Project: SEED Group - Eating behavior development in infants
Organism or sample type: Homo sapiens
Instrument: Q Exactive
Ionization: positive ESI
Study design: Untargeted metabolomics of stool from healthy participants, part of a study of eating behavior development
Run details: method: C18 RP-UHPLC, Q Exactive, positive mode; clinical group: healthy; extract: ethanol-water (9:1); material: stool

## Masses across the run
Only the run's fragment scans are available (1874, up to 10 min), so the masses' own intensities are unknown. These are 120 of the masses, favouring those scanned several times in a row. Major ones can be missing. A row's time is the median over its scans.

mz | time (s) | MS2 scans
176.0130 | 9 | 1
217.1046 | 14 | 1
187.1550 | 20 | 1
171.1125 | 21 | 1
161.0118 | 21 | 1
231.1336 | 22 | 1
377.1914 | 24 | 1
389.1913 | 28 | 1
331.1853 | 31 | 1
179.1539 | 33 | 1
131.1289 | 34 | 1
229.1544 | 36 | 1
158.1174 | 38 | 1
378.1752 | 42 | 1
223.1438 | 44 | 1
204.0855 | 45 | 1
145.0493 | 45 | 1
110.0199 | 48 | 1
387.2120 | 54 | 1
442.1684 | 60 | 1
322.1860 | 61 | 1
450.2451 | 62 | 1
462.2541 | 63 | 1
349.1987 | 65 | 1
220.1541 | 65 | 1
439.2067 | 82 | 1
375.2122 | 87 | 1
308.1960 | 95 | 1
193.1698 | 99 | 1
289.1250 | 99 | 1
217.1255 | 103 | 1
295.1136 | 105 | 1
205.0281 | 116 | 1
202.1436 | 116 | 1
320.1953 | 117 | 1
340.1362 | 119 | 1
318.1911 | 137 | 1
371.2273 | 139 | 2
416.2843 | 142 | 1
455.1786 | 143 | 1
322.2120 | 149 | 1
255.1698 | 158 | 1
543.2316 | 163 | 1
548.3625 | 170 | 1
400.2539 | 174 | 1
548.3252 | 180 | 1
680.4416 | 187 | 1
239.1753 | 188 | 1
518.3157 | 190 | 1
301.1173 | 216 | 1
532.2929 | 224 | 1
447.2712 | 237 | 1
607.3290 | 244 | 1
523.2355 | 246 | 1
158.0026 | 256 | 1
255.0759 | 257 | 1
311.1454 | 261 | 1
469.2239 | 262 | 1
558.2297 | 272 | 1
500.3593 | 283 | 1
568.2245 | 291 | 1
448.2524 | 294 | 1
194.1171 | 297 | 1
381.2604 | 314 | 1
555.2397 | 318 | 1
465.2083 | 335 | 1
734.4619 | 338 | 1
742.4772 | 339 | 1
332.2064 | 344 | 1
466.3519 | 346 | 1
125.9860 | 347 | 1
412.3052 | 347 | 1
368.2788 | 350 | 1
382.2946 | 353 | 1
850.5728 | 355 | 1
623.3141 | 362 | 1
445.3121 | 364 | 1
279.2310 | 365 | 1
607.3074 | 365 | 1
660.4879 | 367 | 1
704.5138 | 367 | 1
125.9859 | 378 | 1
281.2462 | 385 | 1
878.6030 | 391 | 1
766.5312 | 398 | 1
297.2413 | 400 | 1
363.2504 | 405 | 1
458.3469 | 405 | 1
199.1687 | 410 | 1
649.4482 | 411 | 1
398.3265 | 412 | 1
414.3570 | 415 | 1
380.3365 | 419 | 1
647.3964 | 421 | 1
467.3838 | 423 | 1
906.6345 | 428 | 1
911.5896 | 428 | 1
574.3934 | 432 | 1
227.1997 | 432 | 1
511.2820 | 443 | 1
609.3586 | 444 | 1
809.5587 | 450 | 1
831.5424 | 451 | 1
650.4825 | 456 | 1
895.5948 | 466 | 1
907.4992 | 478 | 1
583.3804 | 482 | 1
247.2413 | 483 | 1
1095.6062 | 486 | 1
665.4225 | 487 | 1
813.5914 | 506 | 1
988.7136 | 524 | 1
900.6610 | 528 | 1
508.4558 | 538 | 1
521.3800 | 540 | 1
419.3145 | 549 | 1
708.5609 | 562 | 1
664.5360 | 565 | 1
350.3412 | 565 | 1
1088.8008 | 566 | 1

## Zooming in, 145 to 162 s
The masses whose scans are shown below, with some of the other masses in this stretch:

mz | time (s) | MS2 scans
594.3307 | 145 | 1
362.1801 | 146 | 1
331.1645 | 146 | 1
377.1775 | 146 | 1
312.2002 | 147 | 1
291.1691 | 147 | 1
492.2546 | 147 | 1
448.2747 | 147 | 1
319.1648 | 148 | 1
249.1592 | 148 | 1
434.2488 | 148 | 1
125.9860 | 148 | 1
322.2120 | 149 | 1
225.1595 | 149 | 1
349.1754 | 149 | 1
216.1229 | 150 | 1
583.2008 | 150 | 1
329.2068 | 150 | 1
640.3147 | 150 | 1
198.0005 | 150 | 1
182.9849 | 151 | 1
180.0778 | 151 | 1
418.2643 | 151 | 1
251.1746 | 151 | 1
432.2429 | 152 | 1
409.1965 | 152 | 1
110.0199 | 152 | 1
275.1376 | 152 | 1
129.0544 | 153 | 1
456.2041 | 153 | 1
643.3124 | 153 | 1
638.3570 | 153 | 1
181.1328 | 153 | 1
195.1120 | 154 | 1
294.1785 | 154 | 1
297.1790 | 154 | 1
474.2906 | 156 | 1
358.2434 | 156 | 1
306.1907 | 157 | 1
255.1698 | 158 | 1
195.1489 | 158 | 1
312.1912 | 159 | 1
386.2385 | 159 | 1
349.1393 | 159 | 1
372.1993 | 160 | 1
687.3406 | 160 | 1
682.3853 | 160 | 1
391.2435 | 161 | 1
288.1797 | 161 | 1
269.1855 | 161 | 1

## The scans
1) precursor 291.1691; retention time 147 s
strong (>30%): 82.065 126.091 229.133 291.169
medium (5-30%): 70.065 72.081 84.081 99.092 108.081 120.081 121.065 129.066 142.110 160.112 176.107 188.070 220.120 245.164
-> Ion C16H23N2O3+, likely [M+H]+ of C16H22N2O3; structure open. Confidence 0.93.
Structure candidates for C16H22N2O3 [M+H]+, most likely first: CN1CCC(C(=O)NC(Cc2ccccc2)C(=O)O)CC1: 0.12; 3-phenyl-2-[(2-piperidin-4-ylacetyl)amino]propanoic acid, O=C(CC1CCNCC1)NC(Cc1ccccc1)C(=O)O (in silico): 0.05; 3-phenyl-2-(3-pyrrolidin-3-ylpropanoylamino)propanoic acid, O=C(CCC1CCNC1)NC(Cc1ccccc1)C(=O)O: 0.04; something else: 0.79
Peak formulas, by exact mass: 70.065 C4H8N+; 72.081 C4H10N+; 82.065 C5H8N+; 84.081 C5H10N+; 99.092 C5H11N2+; 108.081 C7H10N+; 120.081 C8H10N+; 121.065 C8H9O+; 126.091 C7H12NO+; 129.066 C5H9N2O2+; 160.112 C11H14N+; 176.107 C11H14NO+; 188.070 C11H10NO2+; 220.120 C12H16N2O2+•; 229.133 C14H17N2O+; 245.164 C15H21N2O+; 291.169 C16H23N2O3+ (precursor)

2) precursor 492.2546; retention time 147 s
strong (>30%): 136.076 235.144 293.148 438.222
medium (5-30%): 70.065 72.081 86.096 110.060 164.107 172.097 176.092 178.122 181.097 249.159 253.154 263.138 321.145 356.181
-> Mass differences fit 3 H2O to 438.222. Small ions: 86.096 C5H12N+, 72.081 C4H10N+, 70.065 C4H8N+.

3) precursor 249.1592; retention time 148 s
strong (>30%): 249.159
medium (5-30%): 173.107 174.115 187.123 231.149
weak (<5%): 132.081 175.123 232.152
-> Ion formula C14H21N2O2+; adduct and structure open. Confidence 0.99.
Peak formulas, by exact mass: 132.081 C9H10N+; 173.107 C11H13N2+; 174.115 C11H14N2+•; 175.123 C11H15N2+; 187.123 C12H15N2+; 231.149 C14H19N2O+; 249.159 C14H21N2O2+ (precursor)

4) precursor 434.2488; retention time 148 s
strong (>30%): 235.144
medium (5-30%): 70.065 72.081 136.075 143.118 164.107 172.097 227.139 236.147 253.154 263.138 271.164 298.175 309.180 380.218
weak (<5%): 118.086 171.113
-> Mass differences fit 3 H2O to 380.218. Small ions: 72.081 C4H10N+, 70.065 C4H8N+.

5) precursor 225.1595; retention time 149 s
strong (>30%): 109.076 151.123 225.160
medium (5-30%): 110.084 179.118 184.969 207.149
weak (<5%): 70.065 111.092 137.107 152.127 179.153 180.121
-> Ion C12H21N2O2+, likely [M+H]+ of C12H20N2O2; structure open. Confidence 0.84.
Peak formulas, by exact mass: 70.065 C4H8N+; 109.076 C6H9N2+; 111.092 C6H11N2+; 137.107 C8H13N2+; 151.123 C9H15N2+; 179.118 C10H15N2O+; 207.149 C12H19N2O+; 225.160 C12H21N2O2+ (precursor)

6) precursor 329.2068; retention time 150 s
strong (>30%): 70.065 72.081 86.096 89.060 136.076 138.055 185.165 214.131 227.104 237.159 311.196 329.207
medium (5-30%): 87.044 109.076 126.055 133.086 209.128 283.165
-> Best ion formula, uncertain: C16H29N2O5+. Confidence 0.59.
Peak formulas, by exact mass: 70.065 C4H8N+; 72.081 C4H10N+; 86.096 C5H12N+; 87.044 C4H7O2+; 89.060 C4H9O2+; 109.076 C6H9N2+; 126.055 C6H8NO2+; 136.076 C8H10NO+; 138.055 C7H8NO2+; 185.165 C10H21N2O+; 209.128 C11H17N2O2+; 237.159 C13H21N2O2+; 283.165 C14H23N2O4+; 311.196 C16H27N2O4+; 329.207 C16H29N2O5+ (precursor)

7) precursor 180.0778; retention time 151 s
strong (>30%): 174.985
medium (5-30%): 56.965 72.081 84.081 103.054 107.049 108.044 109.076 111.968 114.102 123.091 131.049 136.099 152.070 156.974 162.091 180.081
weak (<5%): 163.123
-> Small ions: 109.076 C6H9N2+, 103.054 C8H7+, 84.081 C5H10N+, 72.081 C4H10N+.

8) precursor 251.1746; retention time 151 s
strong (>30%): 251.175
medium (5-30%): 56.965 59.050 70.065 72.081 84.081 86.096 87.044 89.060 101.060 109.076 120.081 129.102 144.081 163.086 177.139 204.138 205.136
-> Ion C14H23N2O2+, likely [M+H]+ of C14H22N2O2; structure open. This scan alone may not settle the call. Confidence 0.81.
Peak formulas, by exact mass: 59.050 C3H7O+; 70.065 C4H8N+; 72.081 C4H10N+; 84.081 C5H10N+; 86.096 C5H12N+; 87.044 C4H7O2+; 101.060 C5H9O2+; 109.076 C6H9N2+; 120.081 C8H10N+; 129.102 C6H13N2O+; 163.086 C9H11N2O+; 177.139 C11H17N2+; 204.138 C13H18NO+; 251.175 C14H23N2O2+ (precursor)

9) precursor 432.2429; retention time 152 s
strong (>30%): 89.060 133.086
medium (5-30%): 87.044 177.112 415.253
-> Best ion formula, uncertain: C17H38NO11+. Confidence 0.69.
Structure candidates for C17H34O11 [M+NH4]+, most likely first: O=C(O)OCCOCCOCCOCCOCCOCCOCCOCCO: 0.49; something else: 0.51
Peak formulas, by exact mass: 87.044 C4H7O2+; 89.060 C4H9O2+; 177.112 C8H17O4+

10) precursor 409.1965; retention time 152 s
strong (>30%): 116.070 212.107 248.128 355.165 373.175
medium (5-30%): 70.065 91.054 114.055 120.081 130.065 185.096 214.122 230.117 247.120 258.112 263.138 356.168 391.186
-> Ion C20H29N2O7+, likely [M+H]+ of C20H28N2O7; structure open. Confidence 0.87. Likely class: Carboxylic acids and derivatives.
Peak formulas, by exact mass: 70.065 C4H8N+; 91.054 C7H7+; 114.055 C5H8NO2+; 116.070 C5H10NO2+; 120.081 C8H10N+; 130.065 C9H8N+; 185.096 C13H13O+; 212.107 C14H14NO+; 214.122 C14H16NO+; 230.117 C14H16NO2+; 248.128 C14H18NO3+; 258.112 C15H16NO3+; 263.138 C14H19N2O3+; 355.165 C20H23N2O4+; 373.175 C20H25N2O5+; 391.186 C20H27N2O6+

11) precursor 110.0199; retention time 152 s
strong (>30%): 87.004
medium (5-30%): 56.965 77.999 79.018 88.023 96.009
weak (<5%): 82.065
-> Reads as inorganic or metal-containing ion. This scan alone may not settle the call. Confidence 0.89.

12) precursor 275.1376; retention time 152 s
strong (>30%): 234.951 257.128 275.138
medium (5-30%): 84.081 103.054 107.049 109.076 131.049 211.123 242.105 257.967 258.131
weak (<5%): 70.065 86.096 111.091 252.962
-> Ion C15H19N2O3+, likely [M+H]+ of C15H18N2O3; structure open. Confidence 0.78.
Peak formulas, by exact mass: 70.065 C4H8N+; 84.081 C5H10N+; 86.096 C5H12N+; 103.054 C8H7+; 107.049 C7H7O+; 109.076 C6H9N2+; 111.091 C6H11N2+; 131.049 C9H7O+; 211.123 C14H15N2+; 242.105 C14H14N2O2+•; 257.128 C15H17N2O2+; 275.138 C15H19N2O3+ (precursor)

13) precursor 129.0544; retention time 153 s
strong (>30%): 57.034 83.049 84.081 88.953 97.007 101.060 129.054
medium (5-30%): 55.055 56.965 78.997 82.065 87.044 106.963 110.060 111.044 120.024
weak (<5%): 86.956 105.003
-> Mass differences fit H2O to 111.044, CO to 101.060, CH2O2 to 83.049, C2H2O3 to 55.055. Small ions: 87.044 C4H7O2+, 57.034 C3H5O+, 55.055 C4H7+.

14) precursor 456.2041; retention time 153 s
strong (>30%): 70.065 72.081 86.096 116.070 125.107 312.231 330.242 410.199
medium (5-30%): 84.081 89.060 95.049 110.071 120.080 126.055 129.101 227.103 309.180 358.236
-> Mass differences fit CH2O2 to 410.199. Small ions: 125.107 C7H13N2+, 120.080 C8H10N+, 116.070 C5H10NO2+, 110.071 C5H8N3+, 89.060 C4H9O2+, 86.096 C5H12N+, 84.081 C5H10N+, 72.081 C4H10N+, 70.065 C4H8N+. Possible markers: 120.080 (phenylalanine immonium), 110.071 (histidine immonium), 89.060 (polyethylene glycol unit). Formula candidates: C23H30N5O3S+ 0.10.

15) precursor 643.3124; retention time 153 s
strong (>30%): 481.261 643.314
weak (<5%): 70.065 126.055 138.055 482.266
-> Best ion formula, uncertain: C26H52NaO16+. This scan alone may not settle the call. Confidence 0.69.
Peak formulas, by exact mass: 481.261 C20H42NaO11+; 643.314 C26H52NaO16+ (precursor)

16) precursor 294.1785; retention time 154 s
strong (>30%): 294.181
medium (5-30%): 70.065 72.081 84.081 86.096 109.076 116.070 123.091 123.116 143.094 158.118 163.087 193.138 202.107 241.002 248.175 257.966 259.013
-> Small ions: 158.118 C8H16NO2+, 123.116 C9H15+, 123.091 C7H11N2+, 116.070 C5H10NO2+, 109.076 C6H9N2+, 86.096 C5H12N+, 84.081 C5H10N+, 72.081 C4H10N+, 70.065 C4H8N+. Possible markers: 86.096 (leucine or isoleucine immonium), 84.081 (lysine or pipecolate immonium), 70.065 (proline immonium).

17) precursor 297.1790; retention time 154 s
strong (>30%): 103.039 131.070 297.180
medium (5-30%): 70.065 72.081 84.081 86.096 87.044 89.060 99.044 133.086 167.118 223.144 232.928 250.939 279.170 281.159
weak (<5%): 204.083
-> Best ion formula, uncertain: C15H25N2O4+. Confidence 0.69.
Peak formulas, by exact mass: 70.065 C4H8N+; 72.081 C4H10N+; 84.081 C5H10N+; 86.096 C5H12N+; 87.044 C4H7O2+; 99.044 C5H7O2+; 103.039 C4H7O3+; 131.070 C6H11O3+; 167.118 C9H15N2O+; 223.144 C12H19N2O2+; 279.170 C15H23N2O3+; 297.180 C15H25N2O4+ (precursor)

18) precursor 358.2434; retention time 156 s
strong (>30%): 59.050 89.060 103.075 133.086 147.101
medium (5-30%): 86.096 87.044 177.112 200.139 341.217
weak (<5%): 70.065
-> [M+NH4]+ of C15H32O8, probably COCCOCCOCCOCCOCCOCCOCCO. Confidence 0.78. Likely class: Organooxygen compounds.
Structure candidates for C15H32O8 [M+NH4]+, most likely first: COCCOCCOCCOCCOCCOCCOCCO: 0.78; something else: 0.22
Peak formulas, by exact mass: 59.050 C3H7O+; 87.044 C4H7O2+; 89.060 C4H9O2+; 103.075 C5H11O2+; 147.101 C7H15O3+; 177.112 C8H17O4+; 341.217 C15H33O8+

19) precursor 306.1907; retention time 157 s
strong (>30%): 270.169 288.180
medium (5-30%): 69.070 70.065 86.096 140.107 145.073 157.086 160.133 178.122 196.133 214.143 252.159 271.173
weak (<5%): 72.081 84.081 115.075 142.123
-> Ion C14H28NO6+, likely [M+H]+ of C14H27NO6; structure open. Confidence 0.98.
Peak formulas, by exact mass: 69.070 C5H9+; 70.065 C4H8N+; 72.081 C4H10N+; 84.081 C5H10N+; 86.096 C5H12N+; 115.075 C6H11O2+; 140.107 C8H14NO+; 142.123 C8H16NO+; 157.086 C8H13O3+; 160.133 C8H18NO2+; 178.122 C11H16NO+; 196.133 C11H18NO2+; 214.143 C11H20NO3+; 252.159 C14H22NO3+; 270.169 C14H24NO4+; 288.180 C14H26NO5+

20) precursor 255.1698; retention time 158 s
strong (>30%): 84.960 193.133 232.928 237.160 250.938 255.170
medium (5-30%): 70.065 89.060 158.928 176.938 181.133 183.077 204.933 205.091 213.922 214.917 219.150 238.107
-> Best ion formula, uncertain: C13H23N2O3+. The call may need more than this one scan.

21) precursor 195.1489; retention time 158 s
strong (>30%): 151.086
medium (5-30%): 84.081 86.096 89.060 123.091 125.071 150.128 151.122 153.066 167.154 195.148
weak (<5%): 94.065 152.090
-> Best ion formula, uncertain: C11H19N2O+. Confidence 0.84.
Peak formulas, by exact mass: 84.081 C5H10N+; 86.096 C5H12N+; 94.065 C6H8N+; 123.091 C7H11N2+; 125.071 C6H9N2O+; 150.128 C10H16N+; 151.086 C8H11N2O+; 167.154 C10H19N2+; 195.148 C11H19N2O+ (precursor)

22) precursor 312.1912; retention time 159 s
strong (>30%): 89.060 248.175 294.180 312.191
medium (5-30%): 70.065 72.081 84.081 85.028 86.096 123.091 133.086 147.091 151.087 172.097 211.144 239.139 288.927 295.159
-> Ion C15H26N3O4+, likely [M+H]+ of C15H25N3O4; structure open. Confidence 0.82.
Peak formulas, by exact mass: 70.065 C4H8N+; 72.081 C4H10N+; 84.081 C5H10N+; 85.028 C4H5O2+; 86.096 C5H12N+; 123.091 C7H11N2+; 147.091 C9H11N2+; 151.087 C8H11N2O+; 172.097 C8H14NO3+; 211.144 C11H19N2O2+; 239.139 C12H19N2O3+; 248.175 C14H22N3O+; 294.180 C15H24N3O3+; 312.191 C15H26N3O4+ (precursor)

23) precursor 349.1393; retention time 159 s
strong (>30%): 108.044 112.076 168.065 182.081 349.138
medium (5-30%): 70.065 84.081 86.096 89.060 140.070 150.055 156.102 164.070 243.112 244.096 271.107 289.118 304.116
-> Ion C17H21N2O6+, likely [M+H]+ of C17H20N2O6; structure open. Confidence 0.77.
Peak formulas, by exact mass: 70.065 C4H8N+; 84.081 C5H10N+; 86.096 C5H12N+; 89.060 C4H9O2+; 108.044 C6H6NO+; 112.076 C6H10NO+; 140.070 C7H10NO2+; 150.055 C8H8NO2+; 156.102 C8H14NO2+; 164.070 C9H10NO2+; 168.065 C8H10NO3+; 182.081 C9H12NO3+; 243.112 C14H15N2O2+; 244.096 C14H14NO3+; 271.107 C15H15N2O3+; 289.118 C15H17N2O4+; 304.116 C16H18NO5+; 349.138 C17H21N2O6+ (precursor)

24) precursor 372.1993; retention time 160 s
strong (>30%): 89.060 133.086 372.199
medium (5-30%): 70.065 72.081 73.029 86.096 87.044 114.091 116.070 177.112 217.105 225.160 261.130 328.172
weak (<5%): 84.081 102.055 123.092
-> Small ions: 123.092 C7H11N2+, 116.070 C5H10NO2+, 114.091 C6H12NO+, 102.055 C4H8NO2+, 89.060 C4H9O2+, 87.044 C4H7O2+, 86.096 C5H12N+, 84.081 C5H10N+, 73.029 C3H5O2+, 72.081 C4H10N+, 70.065 C4H8N+. Possible markers: 89.060 (polyethylene glycol unit), 86.096 (leucine or isoleucine immonium), 70.065 (proline immonium).

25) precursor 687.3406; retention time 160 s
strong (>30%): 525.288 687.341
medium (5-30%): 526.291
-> Ion C28H56NaO17+, likely [M+Na]+ of C28H56O17; structure open. Confidence 0.78.
Structure candidates for C28H56O17 [M+Na]+, most likely first: OCCOCCOCCOCCOCCOCCOCCOCCOCCOCCOCCOC1OC(CO)C(O)C(O)C1O (in silico): 0.18; something else: 0.82
Peak formulas, by exact mass: 525.288 C22H46NaO12+; 687.341 C28H56NaO17+ (precursor)

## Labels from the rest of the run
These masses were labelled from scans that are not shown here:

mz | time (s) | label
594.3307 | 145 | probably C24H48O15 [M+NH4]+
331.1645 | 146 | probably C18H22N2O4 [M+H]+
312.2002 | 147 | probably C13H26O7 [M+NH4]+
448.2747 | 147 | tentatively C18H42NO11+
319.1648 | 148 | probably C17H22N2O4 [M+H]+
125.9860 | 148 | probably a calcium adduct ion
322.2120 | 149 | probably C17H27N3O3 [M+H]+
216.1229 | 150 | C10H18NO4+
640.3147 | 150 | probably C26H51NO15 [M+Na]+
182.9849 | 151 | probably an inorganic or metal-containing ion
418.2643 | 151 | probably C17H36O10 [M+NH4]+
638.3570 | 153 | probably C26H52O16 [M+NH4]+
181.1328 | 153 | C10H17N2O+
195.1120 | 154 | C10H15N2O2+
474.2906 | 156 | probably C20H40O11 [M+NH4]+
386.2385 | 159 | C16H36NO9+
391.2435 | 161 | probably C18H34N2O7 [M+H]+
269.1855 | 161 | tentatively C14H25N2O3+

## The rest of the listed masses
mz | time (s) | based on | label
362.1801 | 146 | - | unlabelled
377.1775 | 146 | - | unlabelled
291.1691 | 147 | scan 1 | probably C16H22N2O3 [M+H]+
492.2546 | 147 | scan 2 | unlabelled
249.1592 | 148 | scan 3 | C14H21N2O2+
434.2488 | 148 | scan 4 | unlabelled
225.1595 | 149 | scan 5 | probably C12H20N2O2 [M+H]+
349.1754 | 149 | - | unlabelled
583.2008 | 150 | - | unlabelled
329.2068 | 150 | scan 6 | tentatively C16H29N2O5+
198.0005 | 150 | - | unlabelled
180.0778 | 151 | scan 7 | unlabelled
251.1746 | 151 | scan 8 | probably C14H22N2O2 [M+H]+
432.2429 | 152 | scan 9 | tentatively C17H38NO11+
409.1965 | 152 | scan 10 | probably C20H28N2O7 [M+H]+
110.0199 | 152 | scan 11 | probably an inorganic or metal-containing ion
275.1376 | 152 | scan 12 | probably C15H18N2O3 [M+H]+
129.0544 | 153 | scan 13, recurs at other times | unlabelled (perhaps background, or a peak's tail)
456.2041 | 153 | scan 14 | unlabelled
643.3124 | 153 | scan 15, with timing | probably [M+Na]+ of the molecule that gives 638.3570 (C26H52O16)
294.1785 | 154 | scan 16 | unlabelled
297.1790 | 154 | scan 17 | tentatively C15H25N2O4+
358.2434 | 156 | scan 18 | likely COCCOCCOCCOCCOCCOCCOCCO, C15H32O8 [M+NH4]+, usually a lab contaminant
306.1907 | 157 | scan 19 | probably C14H27NO6 [M+H]+
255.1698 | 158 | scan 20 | tentatively C13H23N2O3+
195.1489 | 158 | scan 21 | tentatively C11H19N2O+
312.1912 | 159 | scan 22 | probably C15H25N3O4 [M+H]+
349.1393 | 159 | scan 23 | probably C17H20N2O6 [M+H]+
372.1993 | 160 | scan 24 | unlabelled
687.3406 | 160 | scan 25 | probably C28H56O17 [M+Na]+, in a PEG-type series, so probably a contaminant
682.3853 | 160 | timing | probably [M+NH4]+ of the molecule that gives 687.3406 (C28H56O17), in a PEG-type series, so probably a contaminant
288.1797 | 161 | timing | probably [M+H-H2O]+ of the molecule that gives 306.1907 (C14H27NO6)

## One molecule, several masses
- At 153 s, 2 masses probably come from one molecule, C26H52O16: 638.3570 [M+NH4]+ and 643.3124 [M+Na]+.
- At 157 s, 2 masses probably come from one molecule, C14H27NO6: 306.1907 [M+H]+ and 288.1797 [M+H-H2O]+.
- At 160 s, 2 masses probably come from one molecule, C28H56O17, in a PEG-type series, so probably a contaminant: 687.3406 [M+Na]+ and 682.3853 [M+NH4]+.